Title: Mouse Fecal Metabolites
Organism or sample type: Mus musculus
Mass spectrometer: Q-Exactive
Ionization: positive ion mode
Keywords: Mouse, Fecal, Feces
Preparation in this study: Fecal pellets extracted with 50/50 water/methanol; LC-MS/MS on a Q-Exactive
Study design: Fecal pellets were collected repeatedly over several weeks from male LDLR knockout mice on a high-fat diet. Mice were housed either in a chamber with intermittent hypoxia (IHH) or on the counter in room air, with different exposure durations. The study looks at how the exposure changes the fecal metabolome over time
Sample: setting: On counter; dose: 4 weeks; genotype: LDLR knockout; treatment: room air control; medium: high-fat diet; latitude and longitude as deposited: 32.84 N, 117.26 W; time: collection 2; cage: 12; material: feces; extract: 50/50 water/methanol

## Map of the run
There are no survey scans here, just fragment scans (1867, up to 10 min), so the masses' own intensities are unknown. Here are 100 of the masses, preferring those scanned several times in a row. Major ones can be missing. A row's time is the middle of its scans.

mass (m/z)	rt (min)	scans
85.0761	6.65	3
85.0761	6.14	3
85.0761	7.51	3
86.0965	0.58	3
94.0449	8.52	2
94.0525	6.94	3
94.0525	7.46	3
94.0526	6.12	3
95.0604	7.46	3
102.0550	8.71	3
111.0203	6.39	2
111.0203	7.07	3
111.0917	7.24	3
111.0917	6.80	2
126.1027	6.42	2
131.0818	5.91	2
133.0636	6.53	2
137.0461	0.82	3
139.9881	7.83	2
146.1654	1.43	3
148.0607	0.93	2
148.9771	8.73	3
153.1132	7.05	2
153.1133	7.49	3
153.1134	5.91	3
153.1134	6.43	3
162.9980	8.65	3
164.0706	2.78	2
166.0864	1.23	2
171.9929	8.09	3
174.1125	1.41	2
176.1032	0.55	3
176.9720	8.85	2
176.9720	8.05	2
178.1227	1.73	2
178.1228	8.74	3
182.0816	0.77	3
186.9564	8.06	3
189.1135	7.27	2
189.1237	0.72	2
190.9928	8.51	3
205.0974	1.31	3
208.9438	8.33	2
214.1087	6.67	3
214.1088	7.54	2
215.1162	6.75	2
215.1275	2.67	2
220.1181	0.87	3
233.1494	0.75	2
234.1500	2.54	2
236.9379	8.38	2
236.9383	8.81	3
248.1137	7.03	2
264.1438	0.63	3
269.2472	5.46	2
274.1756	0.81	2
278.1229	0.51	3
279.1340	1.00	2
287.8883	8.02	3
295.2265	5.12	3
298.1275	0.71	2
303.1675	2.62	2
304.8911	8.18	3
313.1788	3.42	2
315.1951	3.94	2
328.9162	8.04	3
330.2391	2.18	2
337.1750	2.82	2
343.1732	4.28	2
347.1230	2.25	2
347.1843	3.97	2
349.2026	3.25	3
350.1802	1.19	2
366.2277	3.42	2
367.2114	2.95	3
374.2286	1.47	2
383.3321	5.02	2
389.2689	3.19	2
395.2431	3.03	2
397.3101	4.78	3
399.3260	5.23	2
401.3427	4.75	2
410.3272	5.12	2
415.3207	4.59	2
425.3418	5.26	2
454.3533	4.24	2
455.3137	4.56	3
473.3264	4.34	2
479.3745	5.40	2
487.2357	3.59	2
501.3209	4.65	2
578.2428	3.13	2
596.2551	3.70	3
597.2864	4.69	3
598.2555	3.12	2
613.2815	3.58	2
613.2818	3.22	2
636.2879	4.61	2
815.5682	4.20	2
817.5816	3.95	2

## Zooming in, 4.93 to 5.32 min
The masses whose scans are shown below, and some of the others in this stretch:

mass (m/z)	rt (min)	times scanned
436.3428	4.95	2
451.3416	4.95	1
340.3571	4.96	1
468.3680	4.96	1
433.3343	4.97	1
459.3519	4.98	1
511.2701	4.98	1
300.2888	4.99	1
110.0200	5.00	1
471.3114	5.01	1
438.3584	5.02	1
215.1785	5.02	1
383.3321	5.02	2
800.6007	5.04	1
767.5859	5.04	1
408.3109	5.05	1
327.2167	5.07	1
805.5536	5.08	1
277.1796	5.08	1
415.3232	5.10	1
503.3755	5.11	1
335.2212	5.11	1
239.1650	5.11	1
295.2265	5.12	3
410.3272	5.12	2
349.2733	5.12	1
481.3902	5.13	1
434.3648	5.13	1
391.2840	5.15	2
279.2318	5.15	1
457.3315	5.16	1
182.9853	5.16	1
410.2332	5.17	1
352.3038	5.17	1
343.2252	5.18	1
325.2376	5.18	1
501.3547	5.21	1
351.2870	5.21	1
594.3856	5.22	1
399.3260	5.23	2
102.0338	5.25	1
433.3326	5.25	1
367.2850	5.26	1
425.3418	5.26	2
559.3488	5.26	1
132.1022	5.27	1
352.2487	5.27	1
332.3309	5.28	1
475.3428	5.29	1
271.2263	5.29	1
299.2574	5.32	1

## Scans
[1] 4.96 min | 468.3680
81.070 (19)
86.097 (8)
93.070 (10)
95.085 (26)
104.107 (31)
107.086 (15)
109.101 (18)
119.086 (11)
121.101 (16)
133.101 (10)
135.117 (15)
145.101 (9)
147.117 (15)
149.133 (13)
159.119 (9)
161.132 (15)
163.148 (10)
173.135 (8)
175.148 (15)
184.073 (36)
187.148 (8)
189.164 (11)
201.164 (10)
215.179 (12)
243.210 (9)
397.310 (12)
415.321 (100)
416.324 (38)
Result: By mass alone: 163.148 C12H19+, 161.132 C12H17+, 149.133 C11H17+, 147.117 C11H15+, 145.101 C11H13+, 135.117 C10H15+, 133.101 C10H13+, 121.101 C9H13+, 119.086 C9H11+, 109.101 C8H13+, 107.086 C8H11+, 104.107 C5H14NO+, 95.085 C7H11+, 93.070 C7H9+, 86.097 C5H12N+, 81.070 C6H9+. Commonly read as 104.107 (choline), though other structures fit. No confident formula. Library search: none.

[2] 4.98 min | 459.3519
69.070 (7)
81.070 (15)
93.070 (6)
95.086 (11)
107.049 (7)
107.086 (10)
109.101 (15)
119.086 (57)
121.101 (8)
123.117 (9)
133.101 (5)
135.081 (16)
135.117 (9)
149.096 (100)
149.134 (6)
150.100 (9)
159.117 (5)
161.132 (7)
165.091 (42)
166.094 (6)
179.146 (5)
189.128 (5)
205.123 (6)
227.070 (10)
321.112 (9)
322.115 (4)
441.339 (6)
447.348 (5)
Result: By mass alone: 161.132 C12H17+, 135.117 C10H15+, 123.117 C9H15+, 121.101 C9H13+, 119.086 C9H11+, 109.101 C8H13+, 107.086 C8H11+, 95.086 C7H11+, 93.070 C7H9+, 81.070 C6H9+, 69.070 C5H9+. Tentative formulas, best first: C26H51O4S+, score 0.11. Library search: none.

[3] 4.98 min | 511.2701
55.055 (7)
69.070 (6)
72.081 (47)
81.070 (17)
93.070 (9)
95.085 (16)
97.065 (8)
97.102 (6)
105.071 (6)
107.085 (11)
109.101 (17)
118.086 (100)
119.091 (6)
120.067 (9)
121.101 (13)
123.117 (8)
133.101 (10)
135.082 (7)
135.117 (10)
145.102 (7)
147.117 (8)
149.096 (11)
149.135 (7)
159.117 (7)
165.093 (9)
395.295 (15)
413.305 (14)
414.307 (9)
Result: Ion formula probably C27H43O7S+. A better scan would help confirm this. Much of the strong signal is not assigned to this ion.

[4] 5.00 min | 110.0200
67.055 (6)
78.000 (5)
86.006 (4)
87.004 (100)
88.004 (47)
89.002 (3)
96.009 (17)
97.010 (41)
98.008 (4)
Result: Likely inorganic or metal-containing ion. A better scan would help confirm this. Estimated probability 0.89.

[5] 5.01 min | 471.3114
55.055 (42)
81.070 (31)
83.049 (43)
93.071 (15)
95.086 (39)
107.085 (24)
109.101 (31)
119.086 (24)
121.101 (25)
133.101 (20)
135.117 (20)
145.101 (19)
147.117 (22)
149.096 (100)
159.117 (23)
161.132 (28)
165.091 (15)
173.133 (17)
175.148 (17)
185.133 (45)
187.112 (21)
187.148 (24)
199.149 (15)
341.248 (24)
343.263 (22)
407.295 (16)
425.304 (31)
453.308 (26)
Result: Likely formula C29H42O5 ([M+H]+, ion C29H43O5+). A better scan would help confirm this. Estimated probability 0.75.
Peak assignments:
  425.304 = C28H41O3+ (CH2O2 lost)
  407.295 = C28H39O2+ (CH2O2 + H2O lost)
  343.263 = C23H35O2+
  341.248 = C23H33O2+
  199.149 = C15H19+
  187.148 = C14H19+
  187.112 = C13H15O+
  185.133 = C14H17+
  175.148 = C13H19+
  173.133 = C13H17+
  165.091 = C10H13O2+
  161.132 = C12H17+
  159.117 = C12H15+
  149.096 = C10H13O+
  147.117 = C11H15+
  145.101 = C11H13+
  135.117 = C10H15+
  133.101 = C10H13+
  121.101 = C9H13+
  119.086 = C9H11+
  109.101 = C8H13+
  107.085 = C8H11+
  95.086 = C7H11+
  93.071 = C7H9+
  83.049 = C5H7O+
  81.070 = C6H9+
  55.055 = C4H7+

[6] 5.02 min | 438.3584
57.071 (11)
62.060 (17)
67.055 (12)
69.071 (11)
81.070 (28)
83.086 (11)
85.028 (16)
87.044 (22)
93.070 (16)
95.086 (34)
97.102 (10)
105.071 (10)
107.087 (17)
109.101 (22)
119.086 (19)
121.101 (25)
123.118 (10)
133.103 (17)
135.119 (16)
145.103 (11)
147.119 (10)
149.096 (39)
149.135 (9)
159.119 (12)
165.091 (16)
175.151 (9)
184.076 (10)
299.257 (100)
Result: Ion formula probably C26H48NO4+. A better scan would help confirm this. Estimated probability 0.74.
Peak assignments:
  299.257 = C18H35O3+
  165.091 = C10H13O2+
  149.096 = C10H13O+
  121.101 = C9H13+
  119.086 = C9H11+
  109.101 = C8H13+
  105.071 = C8H9+
  97.102 = C7H13+
  95.086 = C7H11+
  93.070 = C7H9+
  87.044 = C4H7O2+
  85.028 = C4H5O2+
  83.086 = C6H11+
  81.070 = C6H9+
  69.071 = C5H9+
  67.055 = C5H7+
  62.060 = C2H8NO+
  57.071 = C4H9+

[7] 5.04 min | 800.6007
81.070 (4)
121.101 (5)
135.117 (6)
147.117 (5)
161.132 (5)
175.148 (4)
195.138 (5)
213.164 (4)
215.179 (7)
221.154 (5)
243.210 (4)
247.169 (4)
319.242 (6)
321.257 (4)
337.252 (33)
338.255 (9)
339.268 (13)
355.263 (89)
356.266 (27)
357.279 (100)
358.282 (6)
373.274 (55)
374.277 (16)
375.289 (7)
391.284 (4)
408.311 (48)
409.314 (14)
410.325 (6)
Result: Ion formula probably C48H82NO8+. Another ion of the same compound would help confirm this. Estimated probability 0.71.
Peak assignments:
  410.325 = C24H44NO4+
  408.311 = C24H42NO4+
  391.284 = C24H39O4+
  375.289 = C24H39O3+
  373.274 = C24H37O3+
  357.279 = C24H37O2+
  355.263 = C24H35O2+
  339.268 = C24H35O+
  337.252 = C24H33O+
  321.257 = C24H33+
  319.242 = C24H31+
  247.169 = C16H23O2+
  243.210 = C18H27+
  221.154 = C14H21O2+
  215.179 = C16H23+
  213.164 = C16H21+
  195.138 = C12H19O2+
  175.148 = C13H19+
  161.132 = C12H17+
  147.117 = C11H15+
  135.117 = C10H15+
  121.101 = C9H13+

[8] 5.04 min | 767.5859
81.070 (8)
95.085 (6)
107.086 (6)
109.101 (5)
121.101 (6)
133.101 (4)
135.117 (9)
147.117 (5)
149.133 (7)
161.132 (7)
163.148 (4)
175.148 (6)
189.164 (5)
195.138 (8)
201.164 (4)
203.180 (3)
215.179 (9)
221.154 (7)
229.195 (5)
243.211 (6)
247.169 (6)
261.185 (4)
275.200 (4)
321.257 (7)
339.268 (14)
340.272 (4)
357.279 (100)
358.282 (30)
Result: Ion formula probably C48H79O7+. Another ion of the same compound would help confirm this. Estimated probability 0.83.
Peak assignments:
  357.279 = C24H37O2+
  339.268 = C24H35O+
  321.257 = C24H33+
  275.200 = C18H27O2+
  261.185 = C17H25O2+
  247.169 = C16H23O2+
  243.211 = C18H27+
  229.195 = C17H25+
  221.154 = C14H21O2+
  215.179 = C16H23+
  195.138 = C12H19O2+
  189.164 = C14H21+
  175.148 = C13H19+
  163.148 = C12H19+
  161.132 = C12H17+
  149.133 = C11H17+
  147.117 = C11H15+
  135.117 = C10H15+
  133.101 = C10H13+
  121.101 = C9H13+
  109.101 = C8H13+
  107.086 = C8H11+
  95.085 = C7H11+
  81.070 = C6H9+

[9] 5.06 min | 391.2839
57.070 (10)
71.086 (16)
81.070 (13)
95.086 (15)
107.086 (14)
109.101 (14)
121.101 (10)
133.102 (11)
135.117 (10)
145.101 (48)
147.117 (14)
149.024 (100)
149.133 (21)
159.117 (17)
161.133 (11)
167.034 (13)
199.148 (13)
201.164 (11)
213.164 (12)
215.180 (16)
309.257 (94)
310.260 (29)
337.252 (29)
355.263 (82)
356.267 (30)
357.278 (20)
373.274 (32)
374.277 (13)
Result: [M+H]+ of C24H38O4; probably 12-Ketolithocholic acid, CC(CCC(=O)O)C1CCC2C3CCC4CC(O)CCC4(C)C3CC(=O)C12C or a near isomer. Estimated probability 0.74. Class: Steroids and steroid derivatives.
Peak assignments:
  373.274 = C24H37O3+ (H2O lost)
  355.263 = C24H35O2+ (2 H2O lost)
  337.252 = C24H33O+ (3 H2O lost)
  309.257 = C23H33+
  215.180 = C16H23+
  213.164 = C16H21+
  201.164 = C15H21+
  199.148 = C15H19+
  167.034 = C8H7O4+
  161.133 = C12H17+
  159.117 = C12H15+
  149.133 = C11H17+
  149.024 = C8H5O3+
  147.117 = C11H15+
  145.101 = C11H13+
  135.117 = C10H15+
  133.102 = C10H13+
  121.101 = C9H13+
  109.101 = C8H13+
  107.086 = C8H11+
  95.086 = C7H11+
  81.070 = C6H9+
  71.086 = C5H11+
  57.070 = C4H9+
Possible structures for C24H38O4 [M+H]+ (probability):
  12-Ketolithocholic acid, CC(CCC(=O)O)C1CCC2C3CCC4CC(O)CCC4(C)C3CC(=O)C12C 0.28
  3beta-Hydroxy-11-oxo-5beta-cholan-24-oic Acid, CC(CCC(=O)O)C1CCC2C3CCC4CC(O)CCC4(C)C3C(=O)CC12C 0.12
  3alpha,7beta-Dihydroxy-5beta-chol-22-en-24-oic Acid, CC(C=CC(=O)O)C1CCC2C3C(O)CC4CC(O)CCC4(C)C3CCC12C 0.06
  7beta-Hydroxy-12-oxo-5beta-cholan-24-oic Acid, CC(CCC(=O)O)C1CCC2C3C(O)CC4CCCCC4(C)C3CC(=O)C12C 0.05
  something else 0.49

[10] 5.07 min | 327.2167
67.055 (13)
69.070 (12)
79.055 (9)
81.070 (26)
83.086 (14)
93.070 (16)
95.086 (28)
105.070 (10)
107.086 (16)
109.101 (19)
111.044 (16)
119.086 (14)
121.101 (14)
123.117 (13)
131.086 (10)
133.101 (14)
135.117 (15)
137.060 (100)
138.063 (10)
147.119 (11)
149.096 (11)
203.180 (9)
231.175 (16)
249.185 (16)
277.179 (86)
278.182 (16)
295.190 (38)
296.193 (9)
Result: Likely formula C18H30O5 ([M+H]+, ion C18H31O5+). Estimated probability 0.79.
Peak assignments:
  295.190 = C17H27O4+ (CH4O lost)
  277.179 = C17H25O3+
  249.185 = C16H25O2+ (C2H6O3 lost)
  231.175 = C16H23O+
  203.180 = C15H23+
  149.096 = C10H13O+
  137.060 = C8H9O2+
  135.117 = C10H15+
  133.101 = C10H13+
  131.086 = C10H11+
  123.117 = C9H15+
  121.101 = C9H13+
  119.086 = C9H11+
  111.044 = C6H7O2+
  109.101 = C8H13+
  107.086 = C8H11+
  105.070 = C8H9+
  95.086 = C7H11+
  93.070 = C7H9+
  83.086 = C6H11+
  81.070 = C6H9+
  79.055 = C6H7+
  69.070 = C5H9+
  67.055 = C5H7+

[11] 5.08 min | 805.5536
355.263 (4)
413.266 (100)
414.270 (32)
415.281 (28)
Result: Ion formula probably C48H78NaO8+. Another ion of the same compound would help confirm this. Estimated probability 0.67.
Peak assignments:
  415.281 = C24H40NaO4+

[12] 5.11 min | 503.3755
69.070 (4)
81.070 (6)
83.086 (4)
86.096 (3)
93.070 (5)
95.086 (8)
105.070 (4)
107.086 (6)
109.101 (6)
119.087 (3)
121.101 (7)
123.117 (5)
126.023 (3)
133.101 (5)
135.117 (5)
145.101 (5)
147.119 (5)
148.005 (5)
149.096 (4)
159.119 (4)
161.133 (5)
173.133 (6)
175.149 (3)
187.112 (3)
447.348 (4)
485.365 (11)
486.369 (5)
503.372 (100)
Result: Mass differences fit H2O to 485.365. By mass alone: 173.133 C13H17+, 161.133 C12H17+, 145.101 C11H13+, 135.117 C10H15+, 133.101 C10H13+, 123.117 C9H15+, 121.101 C9H13+, 109.101 C8H13+, 107.086 C8H11+, 105.070 C8H9+, 95.086 C7H11+, 93.070 C7H9+, 86.096 C5H12N+, 83.086 C6H11+, 81.070 C6H9+, 69.070 C5H9+. Commonly read as 86.096 (leucine or isoleucine immonium), though other structures fit. No confident formula. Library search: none.

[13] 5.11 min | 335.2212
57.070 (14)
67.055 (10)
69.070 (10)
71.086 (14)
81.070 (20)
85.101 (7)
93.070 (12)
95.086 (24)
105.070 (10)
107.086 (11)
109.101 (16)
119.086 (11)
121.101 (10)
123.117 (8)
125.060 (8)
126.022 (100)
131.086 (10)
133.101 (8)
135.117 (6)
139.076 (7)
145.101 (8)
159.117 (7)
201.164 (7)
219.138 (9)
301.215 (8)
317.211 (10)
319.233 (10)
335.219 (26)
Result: Composition C20H31O4+; not identified further. A better scan would help confirm this. Estimated probability 0.90.
Peak assignments:
  335.219 = C20H31O4+ (precursor)
  317.211 = C20H29O3+ (H2O lost)
  219.138 = C14H19O2+
  201.164 = C15H21+
  159.117 = C12H15+
  145.101 = C11H13+
  139.076 = C8H11O2+
  135.117 = C10H15+
  133.101 = C10H13+
  131.086 = C10H11+
  125.060 = C7H9O2+
  123.117 = C9H15+
  121.101 = C9H13+
  119.086 = C9H11+
  109.101 = C8H13+
  107.086 = C8H11+
  105.070 = C8H9+
  95.086 = C7H11+
  93.070 = C7H9+
  85.101 = C6H13+
  81.070 = C6H9+
  71.086 = C5H11+
  69.070 = C5H9+
  67.055 = C5H7+
  57.070 = C4H9+

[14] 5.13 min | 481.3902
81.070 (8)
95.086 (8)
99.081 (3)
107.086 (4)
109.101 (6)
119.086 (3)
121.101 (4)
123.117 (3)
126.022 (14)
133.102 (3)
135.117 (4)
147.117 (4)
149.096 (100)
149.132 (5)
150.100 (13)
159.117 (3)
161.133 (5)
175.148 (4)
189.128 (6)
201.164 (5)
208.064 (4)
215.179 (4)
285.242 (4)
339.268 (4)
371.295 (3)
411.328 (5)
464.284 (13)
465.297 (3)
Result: By mass alone: 149.132 C11H17+, 109.101 C8H13+, 95.086 C7H11+, 81.070 C6H9+. No confident formula. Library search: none.

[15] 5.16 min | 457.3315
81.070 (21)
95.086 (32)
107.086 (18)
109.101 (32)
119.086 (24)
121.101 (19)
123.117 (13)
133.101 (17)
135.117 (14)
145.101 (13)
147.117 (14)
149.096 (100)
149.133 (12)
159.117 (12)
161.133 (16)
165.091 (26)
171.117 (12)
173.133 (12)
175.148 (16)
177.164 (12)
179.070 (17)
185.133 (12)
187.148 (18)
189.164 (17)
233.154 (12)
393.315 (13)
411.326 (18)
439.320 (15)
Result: Level 3: related to the [M+H]+ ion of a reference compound, CC1(C(=O)O)CCC2(C)CCC3(C)C(=C2C1)CC(=O)C1C2(C)CCC(=O)C(C)(C)C2CCC13C, with -C (-12.0000 Da). Formula C29H44O4, [M+H]+. The link is tentative.
Peak assignments:
  439.320 = C29H43O3+ (H2O lost)
  411.326 = C28H43O2+ (CH2O2 lost)
  189.164 = C14H21+
  187.148 = C14H19+
  185.133 = C14H17+
  177.164 = C13H21+
  175.148 = C13H19+
  173.133 = C13H17+
  171.117 = C13H15+
  161.133 = C12H17+
  159.117 = C12H15+
  149.133 = C11H17+
  149.096 = C10H13O+
  147.117 = C11H15+
  145.101 = C11H13+
  135.117 = C10H15+
  133.101 = C10H13+
  123.117 = C9H15+
  121.101 = C9H13+
  119.086 = C9H11+
  109.101 = C8H13+
  107.086 = C8H11+
  95.086 = C7H11+
  81.070 = C6H9+

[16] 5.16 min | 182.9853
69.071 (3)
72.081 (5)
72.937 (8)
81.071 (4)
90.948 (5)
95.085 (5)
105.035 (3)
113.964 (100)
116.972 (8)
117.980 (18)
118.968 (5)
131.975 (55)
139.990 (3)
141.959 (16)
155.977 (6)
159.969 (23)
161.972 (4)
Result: Likely inorganic or metal-containing ion. Estimated probability 0.80.

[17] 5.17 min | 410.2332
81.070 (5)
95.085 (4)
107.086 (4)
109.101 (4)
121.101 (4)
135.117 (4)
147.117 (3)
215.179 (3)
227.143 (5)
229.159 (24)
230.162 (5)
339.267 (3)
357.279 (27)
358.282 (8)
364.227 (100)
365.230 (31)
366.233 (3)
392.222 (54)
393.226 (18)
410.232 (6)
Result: Likely formula C25H31NO4 ([M+H]+, ion C25H32NO4+). Estimated probability 0.87.
Peak assignments:
  410.232 = C25H32NO4+ (precursor)
  392.222 = C25H30NO3+ (H2O lost)
  364.227 = C24H30NO2+ (CH2O2 lost)
  229.159 = C16H21O+
  227.143 = C16H19O+
  95.085 = C7H11+
  81.070 = C6H9+

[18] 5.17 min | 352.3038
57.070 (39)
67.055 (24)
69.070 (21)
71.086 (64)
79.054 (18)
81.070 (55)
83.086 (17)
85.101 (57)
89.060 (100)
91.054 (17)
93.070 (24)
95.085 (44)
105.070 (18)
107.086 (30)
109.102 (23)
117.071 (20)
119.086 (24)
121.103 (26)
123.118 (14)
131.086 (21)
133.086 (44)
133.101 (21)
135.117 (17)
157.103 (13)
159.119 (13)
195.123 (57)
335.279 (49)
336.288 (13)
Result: Mass differences fit NH3 to 335.279. By mass alone: 135.117 C10H15+, 133.101 C10H13+, 131.086 C10H11+, 119.086 C9H11+, 109.102 C8H13+, 107.086 C8H11+, 105.070 C8H9+, 95.085 C7H11+, 93.070 C7H9+, 91.054 C7H7+, 89.060 C4H9O2+, 85.101 C6H13+, 83.086 C6H11+, 81.070 C6H9+, 79.054 C6H7+, 71.086 C5H11+, 69.070 C5H9+, 67.055 C5H7+, 57.070 C4H9+. Commonly read as 91.054 (benzyl or tropylium), 89.060 (polyethylene glycol unit), though other structures fit. No confident formula. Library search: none.

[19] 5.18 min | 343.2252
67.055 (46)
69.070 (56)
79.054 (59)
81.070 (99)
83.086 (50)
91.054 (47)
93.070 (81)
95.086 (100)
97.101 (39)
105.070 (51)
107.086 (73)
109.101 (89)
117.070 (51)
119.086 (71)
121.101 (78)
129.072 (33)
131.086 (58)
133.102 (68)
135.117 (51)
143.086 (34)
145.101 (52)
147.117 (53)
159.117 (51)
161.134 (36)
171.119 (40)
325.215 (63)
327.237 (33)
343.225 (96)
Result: Composition C20H32NaO3+; not identified further. Estimated probability 1.00.
Peak assignments:
  343.225 = C20H32NaO3+ (precursor)
  325.215 = C20H30NaO2+ (H2O lost)
  161.134 = C12H17+
  159.117 = C12H15+
  147.117 = C11H15+
  145.101 = C11H13+
  143.086 = C11H11+
  135.117 = C10H15+
  133.102 = C10H13+
  131.086 = C10H11+
  121.101 = C9H13+
  119.086 = C9H11+
  117.070 = C9H9+
  109.101 = C8H13+
  107.086 = C8H11+
  105.070 = C8H9+
  97.101 = C7H13+
  95.086 = C7H11+
  93.070 = C7H9+
  91.054 = C7H7+
  83.086 = C6H11+
  81.070 = C6H9+
  79.054 = C6H7+
  69.070 = C5H9+
  67.055 = C5H7+

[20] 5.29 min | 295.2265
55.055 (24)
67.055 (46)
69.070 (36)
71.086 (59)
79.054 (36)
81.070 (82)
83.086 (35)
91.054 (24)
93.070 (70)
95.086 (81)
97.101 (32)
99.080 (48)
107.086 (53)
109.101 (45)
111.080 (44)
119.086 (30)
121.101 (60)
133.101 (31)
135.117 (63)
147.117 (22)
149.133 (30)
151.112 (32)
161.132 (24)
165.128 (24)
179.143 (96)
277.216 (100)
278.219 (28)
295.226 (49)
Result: Likely formula C18H30O3 ([M+H]+, ion C18H31O3+). Estimated probability 0.88.
Peak assignments:
  295.226 = C18H31O3+ (precursor)
  277.216 = C18H29O2+ (H2O lost)
  179.143 = C12H19O+
  165.128 = C11H17O+
  161.132 = C12H17+
  151.112 = C10H15O+
  149.133 = C11H17+
  147.117 = C11H15+
  135.117 = C10H15+
  133.101 = C10H13+
  121.101 = C9H13+
  119.086 = C9H11+
  111.080 = C7H11O+
  109.101 = C8H13+
  107.086 = C8H11+
  99.080 = C6H11O+
  97.101 = C7H13+
  95.086 = C7H11+
  93.070 = C7H9+
  91.054 = C7H7+
  83.086 = C6H11+
  81.070 = C6H9+
  79.054 = C6H7+
  71.086 = C5H11+
  69.070 = C5H9+
  67.055 = C5H7+
  55.055 = C4H7+

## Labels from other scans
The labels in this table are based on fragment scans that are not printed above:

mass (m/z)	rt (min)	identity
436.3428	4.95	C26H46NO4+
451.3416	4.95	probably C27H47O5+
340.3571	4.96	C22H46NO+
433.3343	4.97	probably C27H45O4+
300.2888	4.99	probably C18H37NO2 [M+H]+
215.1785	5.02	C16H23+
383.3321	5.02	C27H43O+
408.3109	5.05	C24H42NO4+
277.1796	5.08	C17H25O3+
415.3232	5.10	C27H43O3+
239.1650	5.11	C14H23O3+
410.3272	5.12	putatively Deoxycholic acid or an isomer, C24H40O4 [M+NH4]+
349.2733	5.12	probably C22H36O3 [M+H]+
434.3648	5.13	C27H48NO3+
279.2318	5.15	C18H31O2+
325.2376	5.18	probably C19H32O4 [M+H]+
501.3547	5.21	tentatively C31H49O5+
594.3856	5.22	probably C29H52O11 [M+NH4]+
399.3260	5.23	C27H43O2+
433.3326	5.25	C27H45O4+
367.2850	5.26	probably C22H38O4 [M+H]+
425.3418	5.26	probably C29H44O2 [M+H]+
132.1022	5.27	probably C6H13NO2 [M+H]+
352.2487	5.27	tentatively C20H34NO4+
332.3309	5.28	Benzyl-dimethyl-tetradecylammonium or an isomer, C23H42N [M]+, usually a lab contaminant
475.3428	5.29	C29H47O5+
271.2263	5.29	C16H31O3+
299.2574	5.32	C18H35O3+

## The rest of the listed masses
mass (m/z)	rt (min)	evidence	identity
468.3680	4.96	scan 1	no label
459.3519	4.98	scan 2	no label
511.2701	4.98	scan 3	tentatively C27H43O7S+ (the spectrum may be mixed)
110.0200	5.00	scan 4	probably an inorganic or metal-containing ion
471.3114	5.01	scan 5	probably C29H42O5 [M+H]+
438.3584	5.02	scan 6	tentatively C26H48NO4+
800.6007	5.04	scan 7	tentatively C48H82NO8+
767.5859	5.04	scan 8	tentatively C48H79O7+
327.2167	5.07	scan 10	probably C18H30O5 [M+H]+
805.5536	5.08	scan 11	tentatively C48H78NaO8+
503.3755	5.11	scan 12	no label
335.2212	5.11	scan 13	probably C20H31O4+
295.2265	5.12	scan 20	probably C18H30O3 [M+H]+
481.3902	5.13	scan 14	no label
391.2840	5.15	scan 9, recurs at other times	likely 12-Ketolithocholic acid or an isomer, C24H38O4 [M+H]+ (perhaps background, or a peak's tail)
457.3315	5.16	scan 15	probably C29H44O4 [M+H]+
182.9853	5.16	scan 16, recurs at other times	probably an inorganic or metal-containing ion (perhaps background, or a peak's tail)
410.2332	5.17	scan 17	probably C25H31NO4 [M+H]+
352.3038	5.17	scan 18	no label
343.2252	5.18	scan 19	C20H32NaO3+
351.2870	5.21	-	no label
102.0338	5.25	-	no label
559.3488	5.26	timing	probably [M+H-H2O]+ of the molecule that gives 594.3856 (C29H52O11)

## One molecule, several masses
- At 5.22 min, 2 masses probably come from one molecule, C29H52O11: 594.3856 [M+NH4]+ and 559.3488 [M+H-H2O]+.